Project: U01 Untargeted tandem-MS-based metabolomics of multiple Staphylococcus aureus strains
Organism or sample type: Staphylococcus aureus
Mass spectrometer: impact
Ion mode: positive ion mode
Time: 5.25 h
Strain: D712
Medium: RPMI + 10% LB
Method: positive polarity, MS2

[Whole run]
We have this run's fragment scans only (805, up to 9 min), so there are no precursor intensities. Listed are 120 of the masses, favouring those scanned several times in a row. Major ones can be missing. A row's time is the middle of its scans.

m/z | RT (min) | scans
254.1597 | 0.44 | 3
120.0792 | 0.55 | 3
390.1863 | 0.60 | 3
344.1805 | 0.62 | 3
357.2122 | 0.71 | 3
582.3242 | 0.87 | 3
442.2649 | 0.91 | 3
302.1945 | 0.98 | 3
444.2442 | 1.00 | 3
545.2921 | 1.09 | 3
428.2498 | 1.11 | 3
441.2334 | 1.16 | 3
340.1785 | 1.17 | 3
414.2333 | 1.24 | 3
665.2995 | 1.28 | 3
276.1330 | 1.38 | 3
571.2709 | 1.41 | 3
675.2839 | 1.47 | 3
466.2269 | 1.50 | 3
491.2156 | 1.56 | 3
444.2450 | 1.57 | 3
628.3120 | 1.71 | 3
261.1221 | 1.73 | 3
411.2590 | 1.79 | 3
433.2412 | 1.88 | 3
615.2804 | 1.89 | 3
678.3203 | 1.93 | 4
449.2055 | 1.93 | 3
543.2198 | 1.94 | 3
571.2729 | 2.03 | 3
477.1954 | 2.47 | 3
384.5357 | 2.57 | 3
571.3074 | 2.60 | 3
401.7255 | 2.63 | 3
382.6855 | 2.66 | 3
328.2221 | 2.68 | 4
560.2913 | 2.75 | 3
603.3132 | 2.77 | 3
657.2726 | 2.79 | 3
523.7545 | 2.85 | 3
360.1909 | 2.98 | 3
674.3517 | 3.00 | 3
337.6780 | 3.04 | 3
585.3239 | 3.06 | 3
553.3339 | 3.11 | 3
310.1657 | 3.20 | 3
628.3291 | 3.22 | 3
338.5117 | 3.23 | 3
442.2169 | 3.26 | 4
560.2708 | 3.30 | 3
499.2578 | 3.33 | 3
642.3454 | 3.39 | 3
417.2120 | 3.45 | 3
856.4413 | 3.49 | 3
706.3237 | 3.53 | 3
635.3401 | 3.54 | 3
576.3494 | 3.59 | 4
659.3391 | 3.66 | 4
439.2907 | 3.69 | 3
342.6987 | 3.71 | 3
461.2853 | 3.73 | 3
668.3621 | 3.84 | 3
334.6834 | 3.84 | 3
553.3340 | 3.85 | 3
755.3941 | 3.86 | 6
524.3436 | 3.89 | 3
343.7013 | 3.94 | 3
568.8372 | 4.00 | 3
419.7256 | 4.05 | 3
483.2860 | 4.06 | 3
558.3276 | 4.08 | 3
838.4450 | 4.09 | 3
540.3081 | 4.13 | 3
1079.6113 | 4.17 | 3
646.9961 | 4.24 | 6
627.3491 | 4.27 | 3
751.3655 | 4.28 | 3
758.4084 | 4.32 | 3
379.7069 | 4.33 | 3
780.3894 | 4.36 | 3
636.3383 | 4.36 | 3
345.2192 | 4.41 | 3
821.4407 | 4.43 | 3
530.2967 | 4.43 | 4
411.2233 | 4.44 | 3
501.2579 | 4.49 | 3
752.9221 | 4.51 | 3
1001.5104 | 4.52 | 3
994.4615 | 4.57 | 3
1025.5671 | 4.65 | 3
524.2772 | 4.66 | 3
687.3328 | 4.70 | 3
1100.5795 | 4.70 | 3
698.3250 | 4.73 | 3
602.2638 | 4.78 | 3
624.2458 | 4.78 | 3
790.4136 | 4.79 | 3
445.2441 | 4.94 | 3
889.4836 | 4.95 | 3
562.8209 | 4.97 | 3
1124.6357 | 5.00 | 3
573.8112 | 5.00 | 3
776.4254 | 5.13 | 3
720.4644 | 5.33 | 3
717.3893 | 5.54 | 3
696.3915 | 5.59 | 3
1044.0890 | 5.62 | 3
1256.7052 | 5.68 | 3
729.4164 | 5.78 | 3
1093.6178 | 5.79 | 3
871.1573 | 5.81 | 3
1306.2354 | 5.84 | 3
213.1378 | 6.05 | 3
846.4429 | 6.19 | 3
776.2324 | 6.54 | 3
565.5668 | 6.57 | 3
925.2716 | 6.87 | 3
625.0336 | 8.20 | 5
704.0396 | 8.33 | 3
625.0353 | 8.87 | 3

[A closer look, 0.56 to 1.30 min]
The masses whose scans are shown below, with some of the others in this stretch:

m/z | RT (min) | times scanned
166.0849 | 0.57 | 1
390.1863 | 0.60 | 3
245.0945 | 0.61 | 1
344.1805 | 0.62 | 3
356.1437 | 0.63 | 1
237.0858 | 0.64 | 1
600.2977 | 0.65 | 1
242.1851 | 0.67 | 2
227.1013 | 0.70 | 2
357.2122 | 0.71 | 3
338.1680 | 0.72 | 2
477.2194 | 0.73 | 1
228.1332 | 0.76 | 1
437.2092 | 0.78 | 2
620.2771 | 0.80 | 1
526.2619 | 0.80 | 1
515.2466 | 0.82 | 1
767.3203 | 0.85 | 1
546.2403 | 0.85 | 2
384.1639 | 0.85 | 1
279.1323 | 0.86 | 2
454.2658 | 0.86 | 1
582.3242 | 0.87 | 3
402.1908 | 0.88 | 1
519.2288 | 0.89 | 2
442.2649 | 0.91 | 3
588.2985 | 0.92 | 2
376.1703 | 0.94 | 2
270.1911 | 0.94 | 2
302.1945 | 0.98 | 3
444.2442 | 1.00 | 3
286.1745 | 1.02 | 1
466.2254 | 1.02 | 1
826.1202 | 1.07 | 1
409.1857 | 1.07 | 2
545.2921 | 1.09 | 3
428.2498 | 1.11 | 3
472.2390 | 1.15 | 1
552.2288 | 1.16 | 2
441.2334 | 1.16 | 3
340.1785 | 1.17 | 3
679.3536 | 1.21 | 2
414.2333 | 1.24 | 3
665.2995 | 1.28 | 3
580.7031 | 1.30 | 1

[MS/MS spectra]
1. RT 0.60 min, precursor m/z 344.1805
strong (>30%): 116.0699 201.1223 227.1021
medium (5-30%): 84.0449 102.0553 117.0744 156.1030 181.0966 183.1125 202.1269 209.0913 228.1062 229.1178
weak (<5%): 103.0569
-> [M+H]+ of C15H25N3O6; a weak lead is Glu-Val-Pro, CC(C)C(NC(=O)C(N)CCC(=O)O)C(=O)N1CCCC1C(=O)O or something close to it. Confidence 0.56. Likely class: Carboxylic acids and derivatives.
Peaks: 84.0449 C4H6NO+; 102.0553 C4H8NO2+; 116.0699 C5H10NO2+; 181.0966 C9H13N2O2+; 183.1125 C9H15N2O2+; 201.1223 C9H17N2O3+; 209.0913 C10H13N2O3+; 227.1021 C10H15N2O4+

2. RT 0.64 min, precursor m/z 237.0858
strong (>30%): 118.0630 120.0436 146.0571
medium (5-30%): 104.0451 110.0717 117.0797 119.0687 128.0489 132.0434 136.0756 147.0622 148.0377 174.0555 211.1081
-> [M+H]+ of C11H12N2O4: Formylkynurenine, NC(CC(=O)c1ccccc1NC=O)C(=O)O. Confidence 0.92. Likely class: Organooxygen compounds.
Peaks: 118.0630 C8H8N+; 120.0436 C7H6NO+ (*c1ccccc1NC=O); 128.0489 C9H6N+; 132.0434 C8H6NO+; 136.0756 C8H10NO+; 148.0377 C8H6NO2+ (*C(=O)c1ccccc1NC=O)
Chance of each structure for C11H12N2O4 [M+H]+: Formylkynurenine, NC(CC(=O)c1ccccc1NC=O)C(=O)O 0.92; not listed 0.08

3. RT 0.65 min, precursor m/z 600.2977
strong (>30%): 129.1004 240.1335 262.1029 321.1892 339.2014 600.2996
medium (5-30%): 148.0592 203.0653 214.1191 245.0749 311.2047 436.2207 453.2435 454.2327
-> Precursor loses C6H10O4 to 454.2327. Tentative formulas, best first: C24H46N3O14+ 0.24.

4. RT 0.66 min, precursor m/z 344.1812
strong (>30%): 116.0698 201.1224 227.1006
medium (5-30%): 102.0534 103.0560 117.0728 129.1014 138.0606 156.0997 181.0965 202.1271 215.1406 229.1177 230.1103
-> [M+H]+ of C15H25N3O6; a weak lead is Glu-Val-Pro, CC(C)C(NC(=O)C(N)CCC(=O)O)C(=O)N1CCCC1C(=O)O or something close to it. Confidence 0.53. Likely class: Carboxylic acids and derivatives.
Peaks: 102.0534 C4H8NO2+; 116.0698 C5H10NO2+; 129.1014 C6H13N2O+; 156.0997 C8H14NO2+; 181.0965 C9H13N2O2+; 201.1224 C9H17N2O3+; 227.1006 C10H15N2O4+; 229.1177 C10H17N2O4+; 230.1103 C9H16N3O4+

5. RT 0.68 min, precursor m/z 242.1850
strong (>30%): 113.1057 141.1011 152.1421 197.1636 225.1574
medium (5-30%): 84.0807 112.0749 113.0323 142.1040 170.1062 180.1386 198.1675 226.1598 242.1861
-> Likely formula C12H23N3O2 ([M+H]+, ion C12H24N3O2+). Confidence 0.85. Likely class: Carboxylic acids and derivatives.
Peaks: 84.0807 C5H10N+; 112.0749 C6H10NO+; 113.0323 C4H5N2O2+; 113.1057 C6H13N2+; 141.1011 C7H13N2O+; 152.1421 C10H18N+; 197.1636 C11H21N2O+; 225.1574 C12H21N2O2+; 242.1861 precursor
Chance of each structure for C12H23N3O2 [M+H]+: 3-(4-aminobutyl)-6-(2-methylpropyl)piperazine-2,5-dione, CC(C)CC1NC(=O)C(CCCCN)NC1=O 0.27; 3-(4-aminobutyl)-6-[(2S)-butan-2-yl]piperazine-2,5-dione, CCC(C)C1NC(=O)C(CCCCN)NC1=O (in silico) 0.08; not listed 0.65

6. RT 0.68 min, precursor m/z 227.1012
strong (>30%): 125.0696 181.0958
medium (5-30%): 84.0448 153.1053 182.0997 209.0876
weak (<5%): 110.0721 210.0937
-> [M+H]+ of C10H14N2O4; a weak lead is Cyclo(Pro-Glu), O=C(O)CCC1NC(=O)C2CCCN2C1=O or something close to it. Confidence 0.53. Likely class: Carboxylic acids and derivatives.
Peaks: 84.0448 C4H6NO+; 125.0696 C6H9N2O+; 181.0958 C9H13N2O2+

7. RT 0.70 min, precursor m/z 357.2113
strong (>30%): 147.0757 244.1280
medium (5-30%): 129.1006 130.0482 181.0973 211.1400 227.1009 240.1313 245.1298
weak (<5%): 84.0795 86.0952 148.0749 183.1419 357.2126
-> [M+H]+ of C16H28N4O5; a weak lead is Ile-Pro-Gln, CCC(C)C(N)C(=O)N1CCCC1C(=O)NC(CCC(N)=O)C(=O)O or something close to it. Confidence 0.52.
Peaks: 129.1006 C6H13N2O+; 130.0482 C5H8NO3+; 147.0757 C5H11N2O3+; 227.1009 C10H15N2O4+; 240.1313 C11H18N3O3+; 357.2126 precursor
Chance of each structure for C16H28N4O5 [M+H]+: Ile-Pro-Gln, CCC(C)C(N)C(=O)N1CCCC1C(=O)NC(CCC(N)=O)C(=O)O 0.38; Leu-Pro-Gln, CC(C)CC(N)C(=O)N1CCCC1C(=O)NC(CCC(N)=O)C(=O)O 0.20; not listed 0.42

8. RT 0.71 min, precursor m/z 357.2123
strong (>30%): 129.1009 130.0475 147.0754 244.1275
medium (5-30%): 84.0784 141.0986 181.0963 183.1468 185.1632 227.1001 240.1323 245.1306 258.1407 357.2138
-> [M+H]+ of C16H28N4O5; a weak lead is Ile-Pro-Gln, CCC(C)C(N)C(=O)N1CCCC1C(=O)NC(CCC(N)=O)C(=O)O or something close to it. Confidence 0.52.
Peaks: 129.1009 C6H13N2O+; 147.0754 C5H11N2O3+; 181.0963 C9H13N2O2+; 183.1468 C10H19N2O+; 185.1632 C10H21N2O+; 227.1001 C10H15N2O4+; 240.1323 C11H18N3O3+; 244.1275 C10H18N3O4+; 258.1407 C11H20N3O4+; 357.2138 precursor
Chance of each structure for C16H28N4O5 [M+H]+: Ile-Pro-Gln, CCC(C)C(N)C(=O)N1CCCC1C(=O)NC(CCC(N)=O)C(=O)O 0.38; Leu-Pro-Gln, CC(C)CC(N)C(=O)N1CCCC1C(=O)NC(CCC(N)=O)C(=O)O 0.20; not listed 0.42

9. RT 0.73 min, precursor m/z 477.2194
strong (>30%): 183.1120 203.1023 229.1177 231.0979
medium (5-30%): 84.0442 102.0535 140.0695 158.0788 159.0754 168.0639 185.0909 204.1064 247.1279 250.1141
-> Likely formula C19H32N4O10 ([M+H]+, ion C19H33N4O10+). Confidence 0.99. Likely class: Polypeptides.
Peaks: 84.0442 C4H6NO+; 102.0535 C4H8NO2+; 140.0695 C7H10NO2+; 158.0788 C7H12NO3+; 159.0754 C6H11N2O3+; 168.0639 C8H10NO3+; 183.1120 C9H15N2O2+; 185.0909 C8H13N2O3+; 203.1023 C8H15N2O4+; 229.1177 C10H17N2O4+; 247.1279 C10H19N2O5+
Chance of each structure for C19H32N4O10 [M+H]+: CC(C)C(NC(=O)C(CCC(=O)O)NC(=O)C(CCC(=O)O)NC(=O)C(N)C(C)O)C(=O)O (in silico) 0.14; not listed 0.86

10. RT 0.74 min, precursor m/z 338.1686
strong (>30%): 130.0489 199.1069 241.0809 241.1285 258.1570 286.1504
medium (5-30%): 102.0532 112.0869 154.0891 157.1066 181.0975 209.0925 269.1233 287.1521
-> By mass alone: 130.0489 C5H8NO3+, 102.0532 C4H8NO2+.

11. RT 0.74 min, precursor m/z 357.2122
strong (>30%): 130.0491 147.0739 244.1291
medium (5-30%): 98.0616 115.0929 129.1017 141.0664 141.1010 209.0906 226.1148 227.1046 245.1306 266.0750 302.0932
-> [M+H]+ of C16H28N4O5; a weak lead is Ile-Pro-Gln, CCC(C)C(N)C(=O)N1CCCC1C(=O)NC(CCC(N)=O)C(=O)O or something close to it. This scan alone may not settle the call. Confidence 0.52.
Peaks: 129.1017 C6H13N2O+; 130.0491 C5H8NO3+; 141.1010 C7H13N2O+; 147.0739 C5H11N2O3+; 209.0906 C10H13N2O3+; 226.1148 C10H16N3O3+
Chance of each structure for C16H28N4O5 [M+H]+: Ile-Pro-Gln, CCC(C)C(N)C(=O)N1CCCC1C(=O)NC(CCC(N)=O)C(=O)O 0.35; Leu-Pro-Gln, CC(C)CC(N)C(=O)N1CCCC1C(=O)NC(CCC(N)=O)C(=O)O 0.18; not listed 0.47

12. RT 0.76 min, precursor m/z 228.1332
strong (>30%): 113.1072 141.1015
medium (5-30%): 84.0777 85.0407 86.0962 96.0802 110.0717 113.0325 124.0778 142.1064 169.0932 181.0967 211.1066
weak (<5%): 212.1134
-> Likely formula C10H17N3O3 ([M+H]+, ion C10H18N3O3+). Confidence 0.94. Likely class: Carboxylic acids and derivatives.
Peaks: 86.0962 C5H12N+; 96.0802 C6H10N+; 113.0325 C4H5N2O2+; 113.1072 C6H13N2+; 141.1015 C7H13N2O+; 181.0967 C9H13N2O2+; 211.1066 C10H15N2O3+
Chance of each structure for C10H17N3O3 [M+H]+: Cordycedipeptide A, CCC(C)C1NC(=O)C(CC(N)=O)NC1=O 0.38; CC(C)CC1NC(=O)C(CC(N)=O)NC1=O 0.18; not listed 0.44

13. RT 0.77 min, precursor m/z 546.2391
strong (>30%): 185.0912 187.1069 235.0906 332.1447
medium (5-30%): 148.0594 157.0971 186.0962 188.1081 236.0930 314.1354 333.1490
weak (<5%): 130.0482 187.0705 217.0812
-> Likely formula C22H35N5O11 ([M+H]+, ion C22H36N5O11+). Confidence 0.97. Likely class: Polypeptides.
Peaks: 130.0482 C5H8NO3+; 185.0912 C8H13N2O3+; 187.0705 C7H11N2O4+; 187.1069 C8H15N2O3+; 217.0812 C8H13N2O5+; 235.0906 C8H15N2O6+
Chance of each structure for C22H35N5O11 [M+H]+: CC(C)C(NC(=O)C(N)CC(=O)O)C(=O)N1CCCC1C(=O)NC(CO)C(=O)NC(CCC(=O)O)C(=O)O (in silico) 0.22; not listed 0.78

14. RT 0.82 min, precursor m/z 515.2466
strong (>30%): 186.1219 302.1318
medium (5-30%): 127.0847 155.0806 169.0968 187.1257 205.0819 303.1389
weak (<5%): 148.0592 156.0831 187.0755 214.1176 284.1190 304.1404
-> Likely formula C21H34N6O9 ([M+H]+, ion C21H35N6O9+). Confidence 0.98. Likely class: Carboxylic acids and derivatives.
Peaks: 127.0847 C6H11N2O+; 155.0806 C7H11N2O2+; 169.0968 C8H13N2O2+; 186.1219 C8H16N3O2+; 205.0819 C8H9N6O+; 214.1176 C9H16N3O3+; 302.1318 C12H20N3O6+
Chance of each structure for C21H34N6O9 [M+H]+: CC(C)C(NC(=O)C(N)CC(N)=O)C(=O)N1CCCC1C(=O)NCC(=O)NC(CCC(=O)O)C(=O)O (in silico) 0.21; not listed 0.79

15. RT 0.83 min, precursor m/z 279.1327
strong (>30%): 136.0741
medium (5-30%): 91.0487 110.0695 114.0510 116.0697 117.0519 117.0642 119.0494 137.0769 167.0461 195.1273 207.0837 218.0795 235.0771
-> Likely formula C14H18N2O4 ([M+H]+, ion C14H19N2O4+). Confidence 0.84. Likely class: Carboxylic acids and derivatives.
Peaks: 91.0487 C2H7N2O2+; 116.0697 C5H10NO2+; 117.0642 C4H9N2O2+; 136.0741 C8H10NO+; 167.0461 C12H7O+; 218.0795 C12H12NO3+

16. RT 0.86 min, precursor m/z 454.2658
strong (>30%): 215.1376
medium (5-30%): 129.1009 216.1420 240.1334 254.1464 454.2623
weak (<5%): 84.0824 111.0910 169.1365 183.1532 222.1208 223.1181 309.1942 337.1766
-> Likely formula C21H35N5O6 ([M+H]+, ion C21H36N5O6+). Confidence 0.95. Likely class: Polypeptides.
Peaks: 129.1009 C6H13N2O+; 215.1376 C10H19N2O3+; 222.1208 C11H16N3O2+; 254.1464 C12H20N3O3+; 454.2623 precursor
Chance of each structure for C21H35N5O6 [M+H]+: CC(C)C(NC(=O)C1CCCN1C(=O)C(CCCCN)NC(=O)C1CCC(=O)N1)C(=O)O (in silico) 0.22; not listed 0.78

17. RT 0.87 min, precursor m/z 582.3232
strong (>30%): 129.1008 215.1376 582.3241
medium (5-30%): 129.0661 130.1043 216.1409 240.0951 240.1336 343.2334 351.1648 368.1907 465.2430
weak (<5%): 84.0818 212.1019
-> Likely formula C26H43N7O8 ([M+H]+, ion C26H44N7O8+). Confidence 0.98. Likely class: Polypeptides.
Peaks: 129.1008 C6H13N2O+; 212.1019 C9H14N3O3+; 215.1376 C10H19N2O3+; 351.1648 C16H23N4O5+; 368.1907 C16H26N5O5+; 582.3241 precursor

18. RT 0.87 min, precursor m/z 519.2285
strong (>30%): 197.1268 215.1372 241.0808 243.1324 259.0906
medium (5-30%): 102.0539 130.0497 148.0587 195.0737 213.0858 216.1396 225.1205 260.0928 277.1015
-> Likely formula C21H34N4O11 ([M+H]+, ion C21H35N4O11+). Confidence 0.98. Likely class: Polypeptides.
Peaks: 102.0539 C4H8NO2+; 130.0497 C5H8NO3+; 148.0587 C5H10NO4+; 195.0737 C9H11N2O3+; 197.1268 C10H17N2O2+; 213.0858 C9H13N2O4+; 215.1372 C10H19N2O3+; 225.1205 C11H17N2O3+; 241.0808 C10H13N2O5+; 243.1324 C11H19N2O4+; 259.0906 C10H15N2O6+; 277.1015 C10H17N2O7+
Chance of each structure for C21H34N4O11 [M+H]+: CC(C)CC(NC(=O)C(N)CCC(=O)O)C(=O)NC(CCC(=O)O)C(=O)NC(CCC(=O)O)C(=O)O (in silico) 0.15; not listed 0.85

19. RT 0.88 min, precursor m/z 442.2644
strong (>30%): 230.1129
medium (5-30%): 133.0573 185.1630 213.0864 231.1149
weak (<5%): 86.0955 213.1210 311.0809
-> Likely formula C20H35N5O6 ([M+H]+, ion C20H36N5O6+). Confidence 0.99.
Peaks: 185.1630 C10H21N2O+; 213.0864 C9H13N2O4+
Chance of each structure for C20H35N5O6 [M+H]+: CCC(C)C(N)C(=O)NC(C(=O)N1CCCC1C(=O)NC(CC(N)=O)C(=O)O)C(C)C (in silico) 0.10; CC(C)CC(N)C(=O)NC(C(=O)N1CCCC1C(=O)NC(CC(N)=O)C(=O)O)C(C)C (in silico) 0.07; not listed 0.83

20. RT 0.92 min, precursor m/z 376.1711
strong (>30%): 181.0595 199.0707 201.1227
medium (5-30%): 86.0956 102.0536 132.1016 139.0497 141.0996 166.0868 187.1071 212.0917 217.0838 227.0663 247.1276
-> [M+H]+ of C15H25N3O8; a weak lead is Glu-Asp-Leu, CC(C)CC(NC(=O)C(CC(=O)O)NC(=O)C(N)CCC(=O)O)C(=O)O or something close to it. Confidence 0.50. Likely class: Polypeptides.
Peaks: 86.0956 C5H12N+; 102.0536 C4H8NO2+; 132.1016 C6H14NO2+; 139.0497 C6H7N2O2+; 141.0996 C7H13N2O+; 181.0595 C8H9N2O3+; 187.1071 C8H15N2O3+; 199.0707 C8H11N2O4+; 201.1227 C9H17N2O3+; 217.0838 C13H13O3+; 247.1276 C10H19N2O5+
Chance of each structure for C15H25N3O8 [M+H]+: Glu-Asp-Leu, CC(C)CC(NC(=O)C(CC(=O)O)NC(=O)C(N)CCC(=O)O)C(=O)O 0.18; Glu-Asp-Ile, CCC(C)C(NC(=O)C(CC(=O)O)NC(=O)C(N)CCC(=O)O)C(=O)O 0.08; not listed 0.74

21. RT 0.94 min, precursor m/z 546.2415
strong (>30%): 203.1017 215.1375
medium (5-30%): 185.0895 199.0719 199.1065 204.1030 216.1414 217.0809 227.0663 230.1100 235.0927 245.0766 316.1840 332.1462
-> Likely formula C22H35N5O11 ([M+H]+, ion C22H36N5O11+). Confidence 0.87.
Peaks: 185.0895 C8H13N2O3+; 199.1065 C9H15N2O3+; 203.1017 C8H15N2O4+; 215.1375 C10H19N2O3+; 217.0809 C8H13N2O5+; 230.1100 C9H16N3O4+; 316.1840 C14H26N3O5+; 332.1462 C18H22NO5+
Chance of each structure for C22H35N5O11 [M+H]+: CC(C)C(NC(=O)C(CCC(=O)O)NC(=O)C(N)CC(=O)O)C(=O)N1CCCC1C(=O)NC(CO)C(=O)O (in silico) 0.13; CC(C)C(NC(=O)C(CC(=O)O)NC(=O)C(N)CCC(=O)O)C(=O)N1CCCC1C(=O)NC(CO)C(=O)O (in silico) 0.04; not listed 0.83

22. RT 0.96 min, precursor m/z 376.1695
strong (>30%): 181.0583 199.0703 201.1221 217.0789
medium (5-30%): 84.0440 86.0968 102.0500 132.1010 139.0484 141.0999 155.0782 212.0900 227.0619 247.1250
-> Likely formula C15H25N3O8 ([M+H]+, ion C15H26N3O8+). Confidence 0.97.
Peaks: 84.0440 C4H6NO+; 86.0968 C5H12N+; 132.1010 C6H14NO2+; 139.0484 C6H7N2O2+; 141.0999 C7H13N2O+; 181.0583 C8H9N2O3+; 199.0703 C8H11N2O4+; 201.1221 C9H17N2O3+; 212.0900 C10H14NO4+; 217.0789 C8H13N2O5+; 247.1250 C10H19N2O5+
Chance of each structure for C15H25N3O8 [M+H]+: Glu-Asp-Leu, CC(C)CC(NC(=O)C(CC(=O)O)NC(=O)C(N)CCC(=O)O)C(=O)O 0.18; Glu-Asp-Ile, CCC(C)C(NC(=O)C(CC(=O)O)NC(=O)C(N)CCC(=O)O)C(=O)O 0.08; not listed 0.74

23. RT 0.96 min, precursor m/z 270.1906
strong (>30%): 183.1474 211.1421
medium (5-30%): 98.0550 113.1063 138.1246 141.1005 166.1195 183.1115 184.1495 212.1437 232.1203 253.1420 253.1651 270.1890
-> [M+H]+ of C12H23N5O2; a weak lead is cyclo(L-Leu-Arg), CC(C)CC1NC(=O)C(CCCNC(=N)N)NC1=O or something close to it. Confidence 0.60. Likely class: Carboxylic acids and derivatives.
Peaks: 113.1063 C6H13N2+; 141.1005 C7H13N2O+; 183.1115 C9H15N2O2+; 183.1474 C10H19N2O+; 211.1421 C11H19N2O2+; 253.1651 C12H21N4O2+; 270.1890 precursor

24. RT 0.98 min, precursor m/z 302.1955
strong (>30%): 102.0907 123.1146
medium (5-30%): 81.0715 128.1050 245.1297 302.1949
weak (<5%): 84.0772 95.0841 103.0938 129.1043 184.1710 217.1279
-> Tentatively CC1(C)CC(OC(=O)CCC(=O)O)CC(C)(C)N1CCO (C15H27NO5, [M+H]+). Confidence 0.65.
Peaks: 102.0907 C5H12NO+; 123.1146 C9H15+; 128.1050 C7H14NO+; 302.1949 precursor
Chance of each structure for C15H27NO5 [M+H]+: CC1(C)CC(OC(=O)CCC(=O)O)CC(C)(C)N1CCO 0.65; CC1(C)CC(O)CC(C)(C)N1CCOC(=O)CCC(=O)O 0.05; CCON1C(C)(C)CC(OC(=O)CCC(=O)O)CC1(C)C 0.04; CC(O)N1C(C)(C)CC(OC(=O)CCC(=O)O)CC1(C)C 0.03; not listed 0.23

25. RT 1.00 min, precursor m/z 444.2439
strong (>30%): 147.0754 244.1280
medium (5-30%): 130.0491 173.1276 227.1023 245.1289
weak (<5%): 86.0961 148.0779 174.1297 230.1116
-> Likely formula C19H33N5O7 ([M+H]+, ion C19H34N5O7+). Confidence 1.00.
Peaks: 130.0491 C5H8NO3+; 147.0754 C5H11N2O3+; 173.1276 C8H17N2O2+
Chance of each structure for C19H33N5O7 [M+H]+: CCC(C)C(NC(=O)C(N)CO)C(=O)N1CCCC1C(=O)NC(CCC(N)=O)C(=O)O (in silico) 0.13; CC(C)CC(NC(=O)C(N)CO)C(=O)N1CCCC1C(=O)NC(CCC(N)=O)C(=O)O (in silico) 0.06; not listed 0.81

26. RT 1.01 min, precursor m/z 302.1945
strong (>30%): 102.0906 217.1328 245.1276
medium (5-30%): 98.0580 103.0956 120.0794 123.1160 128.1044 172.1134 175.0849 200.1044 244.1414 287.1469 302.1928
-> The ion is C15H28NO5+. This scan alone may not settle the call.

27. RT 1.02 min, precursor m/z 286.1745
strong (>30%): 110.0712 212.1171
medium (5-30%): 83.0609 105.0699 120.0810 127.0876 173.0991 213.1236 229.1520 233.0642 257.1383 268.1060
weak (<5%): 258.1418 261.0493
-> Likely formula C13H23N3O4 ([M+H]+, ion C13H24N3O4+). Confidence 0.93.
Peaks: 83.0609 C4H7N2+; 105.0699 C8H9+; 229.1520 C11H21N2O3+; 258.1418 C11H20N3O4+
Chance of each structure for C13H23N3O4 [M+H]+: Gly-Pro-Ile, CCC(C)C(NC(=O)C1CCCN1C(=O)CN)C(=O)O 0.08; Gly-Pro-Leu, CC(C)CC(NC(=O)C1CCCN1C(=O)CN)C(=O)O 0.04; not listed 0.88

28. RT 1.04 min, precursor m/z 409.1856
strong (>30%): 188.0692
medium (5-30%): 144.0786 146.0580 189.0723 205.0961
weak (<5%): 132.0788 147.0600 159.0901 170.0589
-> The ion is C22H25N4O4+. Confidence 0.99. Likely class: Indoles and derivatives.
Peaks: 144.0786 C10H10N+; 146.0580 C9H8NO+; 159.0901 C10H11N2+; 188.0692 C11H10NO2+; 205.0961 C11H13N2O2+

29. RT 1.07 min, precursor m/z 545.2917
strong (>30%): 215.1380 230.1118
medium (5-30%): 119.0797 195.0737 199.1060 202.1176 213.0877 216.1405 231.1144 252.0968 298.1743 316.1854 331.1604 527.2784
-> Likely formula C23H40N6O9 ([M+H]+, ion C23H41N6O9+). Confidence 0.99. Likely class: Carboxylic acids and derivatives.
Peaks: 119.0797 C4H11N2O2+; 195.0737 C9H11N2O3+; 199.1060 C9H15N2O3+; 202.1176 C8H16N3O3+; 215.1380 C10H19N2O3+; 230.1118 C9H16N3O4+; 298.1743 C14H24N3O4+; 331.1604 C13H23N4O6+; 527.2784 C23H39N6O8+
Chance of each structure for C23H40N6O9 [M+H]+: CC(C)C(NC(=O)C1CCCN1C(=O)C(NC(=O)C(CCC(N)=O)NC(=O)C(N)C(C)O)C(C)O)C(=O)O (in silico) 0.22; not listed 0.78

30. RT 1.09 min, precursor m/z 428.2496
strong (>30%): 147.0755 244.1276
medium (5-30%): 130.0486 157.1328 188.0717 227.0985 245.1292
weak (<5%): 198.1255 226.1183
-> Likely formula C19H33N5O6 ([M+H]+, ion C19H34N5O6+). Confidence 0.93. Likely class: Polypeptides.
Peaks: 130.0486 C5H8NO3+; 147.0755 C5H11N2O3+; 157.1328 C8H17N2O+; 244.1276 C10H18N3O4+
Chance of each structure for C19H33N5O6 [M+H]+: CCC(C)C(NC(=O)C(C)N)C(=O)N1CCCC1C(=O)NC(CCC(N)=O)C(=O)O (in silico) 0.08; CC(C)CC(NC(=O)C(C)N)C(=O)N1CCCC1C(=O)NC(CCC(N)=O)C(=O)O (in silico) 0.04; CCC(C)C(N)C(=O)NC(C)C(=O)N1CCCC1C(=O)NC(CCC(N)=O)C(=O)O (in silico) 0.03; not listed 0.85

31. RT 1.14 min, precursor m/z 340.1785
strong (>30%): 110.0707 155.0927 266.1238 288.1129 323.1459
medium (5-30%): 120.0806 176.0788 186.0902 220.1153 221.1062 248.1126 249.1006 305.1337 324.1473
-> Reads as metal adduct ion. Confidence 0.62.

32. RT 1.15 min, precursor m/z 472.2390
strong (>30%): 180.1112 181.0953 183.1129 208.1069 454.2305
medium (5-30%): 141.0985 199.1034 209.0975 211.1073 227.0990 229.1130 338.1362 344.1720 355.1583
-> Likely formula C20H33N5O8 ([M+H]+, ion C20H34N5O8+). Confidence 0.96.
Peaks: 180.1112 C9H14N3O+; 181.0953 C9H13N2O2+; 199.1034 C4H15N4O5+; 208.1069 C10H14N3O2+; 211.1073 C10H15N2O3+; 229.1130 C5H17N4O6+; 344.1720 C10H26N5O8+; 355.1583 C15H23N4O6+
Chance of each structure for C20H33N5O8 [M+H]+: CC(C)C(NC(=O)C(CCC(=O)O)NC(=O)C1CCCN1C(=O)C(N)CCC(N)=O)C(=O)O (in silico) 0.12; not listed 0.88

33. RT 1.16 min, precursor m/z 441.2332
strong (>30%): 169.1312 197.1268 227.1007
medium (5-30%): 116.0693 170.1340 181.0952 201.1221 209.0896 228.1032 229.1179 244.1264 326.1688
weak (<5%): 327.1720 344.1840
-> Likely formula C20H32N4O7 ([M+H]+, ion C20H33N4O7+). Confidence 0.99. Likely class: Polypeptides.
Peaks: 116.0693 C5H10NO2+; 169.1312 C9H17N2O+; 181.0952 C9H13N2O2+; 197.1268 C10H17N2O2+; 201.1221 C9H17N2O3+; 209.0896 C10H13N2O3+; 227.1007 C10H15N2O4+; 244.1264 C10H18N3O4+; 326.1688 C15H24N3O5+
Chance of each structure for C20H32N4O7 [M+H]+: CC(C)C(NC(=O)C1CCCN1)C(=O)NC(CCC(=O)O)C(=O)N1CCCC1C(=O)O (in silico) 0.22; not listed 0.78

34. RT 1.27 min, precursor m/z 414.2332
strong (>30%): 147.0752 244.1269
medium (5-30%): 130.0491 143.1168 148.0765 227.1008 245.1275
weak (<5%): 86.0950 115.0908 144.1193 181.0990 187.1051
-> Likely formula C18H31N5O6 ([M+H]+, ion C18H32N5O6+). Confidence 0.98. Likely class: Polypeptides.
Peaks: 130.0491 C5H8NO3+; 143.1168 C7H15N2O+; 147.0752 C5H11N2O3+; 227.1008 C10H15N2O4+; 244.1269 C10H18N3O4+
Chance of each structure for C18H31N5O6 [M+H]+: CCC(C)C(NC(=O)CN)C(=O)N1CCCC1C(=O)NC(CCC(N)=O)C(=O)O (in silico) 0.11; CC(C)CC(NC(=O)CN)C(=O)N1CCCC1C(=O)NC(CCC(N)=O)C(=O)O (in silico) 0.05; not listed 0.84

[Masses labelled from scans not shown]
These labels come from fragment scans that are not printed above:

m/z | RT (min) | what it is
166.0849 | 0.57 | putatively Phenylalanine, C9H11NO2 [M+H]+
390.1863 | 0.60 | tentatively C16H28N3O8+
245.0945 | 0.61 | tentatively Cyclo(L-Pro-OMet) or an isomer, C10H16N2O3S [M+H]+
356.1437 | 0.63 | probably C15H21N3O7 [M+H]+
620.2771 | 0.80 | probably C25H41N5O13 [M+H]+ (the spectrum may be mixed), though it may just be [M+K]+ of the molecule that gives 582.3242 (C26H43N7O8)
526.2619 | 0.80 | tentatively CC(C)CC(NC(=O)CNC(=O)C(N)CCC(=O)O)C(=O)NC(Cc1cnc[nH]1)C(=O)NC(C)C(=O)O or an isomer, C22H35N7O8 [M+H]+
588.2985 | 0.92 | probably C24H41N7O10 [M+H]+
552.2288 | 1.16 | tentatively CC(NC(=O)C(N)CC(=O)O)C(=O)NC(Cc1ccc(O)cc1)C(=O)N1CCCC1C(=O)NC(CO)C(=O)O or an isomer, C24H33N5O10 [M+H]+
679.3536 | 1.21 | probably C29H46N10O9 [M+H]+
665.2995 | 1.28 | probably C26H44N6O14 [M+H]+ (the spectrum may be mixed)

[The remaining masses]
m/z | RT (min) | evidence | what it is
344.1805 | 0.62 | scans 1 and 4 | tentatively Glu-Val-Pro or an isomer, C15H25N3O6 [M+H]+
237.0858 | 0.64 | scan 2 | Formylkynurenine, C11H12N2O4 [M+H]+
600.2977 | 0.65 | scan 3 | unassigned
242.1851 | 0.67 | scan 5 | probably C12H23N3O2 [M+H]+
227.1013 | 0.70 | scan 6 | tentatively Cyclo(Pro-Glu) or an isomer, C10H14N2O4 [M+H]+
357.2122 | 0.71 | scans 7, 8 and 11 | tentatively Ile-Pro-Gln or an isomer, C16H28N4O5 [M+H]+
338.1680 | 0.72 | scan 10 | unassigned
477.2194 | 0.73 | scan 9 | probably C19H32N4O10 [M+H]+
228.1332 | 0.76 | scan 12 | probably C10H17N3O3 [M+H]+
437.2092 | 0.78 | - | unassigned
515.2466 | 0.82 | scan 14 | probably C21H34N6O9 [M+H]+
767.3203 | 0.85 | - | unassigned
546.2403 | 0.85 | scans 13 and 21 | probably C22H35N5O11 [M+H]+
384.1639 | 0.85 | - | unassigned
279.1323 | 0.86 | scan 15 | probably C14H18N2O4 [M+H]+
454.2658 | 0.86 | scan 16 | probably C21H35N5O6 [M+H]+
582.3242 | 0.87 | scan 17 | probably C26H43N7O8 [M+H]+
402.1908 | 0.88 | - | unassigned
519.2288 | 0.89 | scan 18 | probably C21H34N4O11 [M+H]+
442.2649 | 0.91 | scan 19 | probably C20H35N5O6 [M+H]+
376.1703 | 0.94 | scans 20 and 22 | tentatively Glu-Asp-Leu or an isomer, C15H25N3O8 [M+H]+
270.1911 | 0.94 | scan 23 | tentatively cyclo(L-Leu-Arg) or an isomer, C12H23N5O2 [M+H]+
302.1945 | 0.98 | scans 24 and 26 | tentatively CC1(C)CC(OC(=O)CCC(=O)O)CC(C)(C)N1CCO, C15H27NO5 [M+H]+, usually a lab contaminant
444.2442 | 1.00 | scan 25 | probably C19H33N5O7 [M+H]+
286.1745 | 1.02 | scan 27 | probably C13H23N3O4 [M+H]+
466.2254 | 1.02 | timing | probably [M+Na]+ of the molecule that gives 444.2442 (C19H33N5O7)
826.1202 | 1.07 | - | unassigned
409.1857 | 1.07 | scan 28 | C22H25N4O4+
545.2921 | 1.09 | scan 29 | probably C23H40N6O9 [M+H]+
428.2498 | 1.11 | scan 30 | probably C19H33N5O6 [M+H]+
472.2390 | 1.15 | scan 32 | probably C20H33N5O8 [M+H]+
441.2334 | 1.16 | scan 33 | probably C20H32N4O7 [M+H]+
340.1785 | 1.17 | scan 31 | probably a metal adduct ion
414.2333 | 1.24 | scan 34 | probably C18H31N5O6 [M+H]+
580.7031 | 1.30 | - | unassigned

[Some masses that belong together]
- At 1.00 min, 2 masses probably come from one molecule, C19H33N5O7: 444.2442 [M+H]+ and 466.2254 [M+Na]+.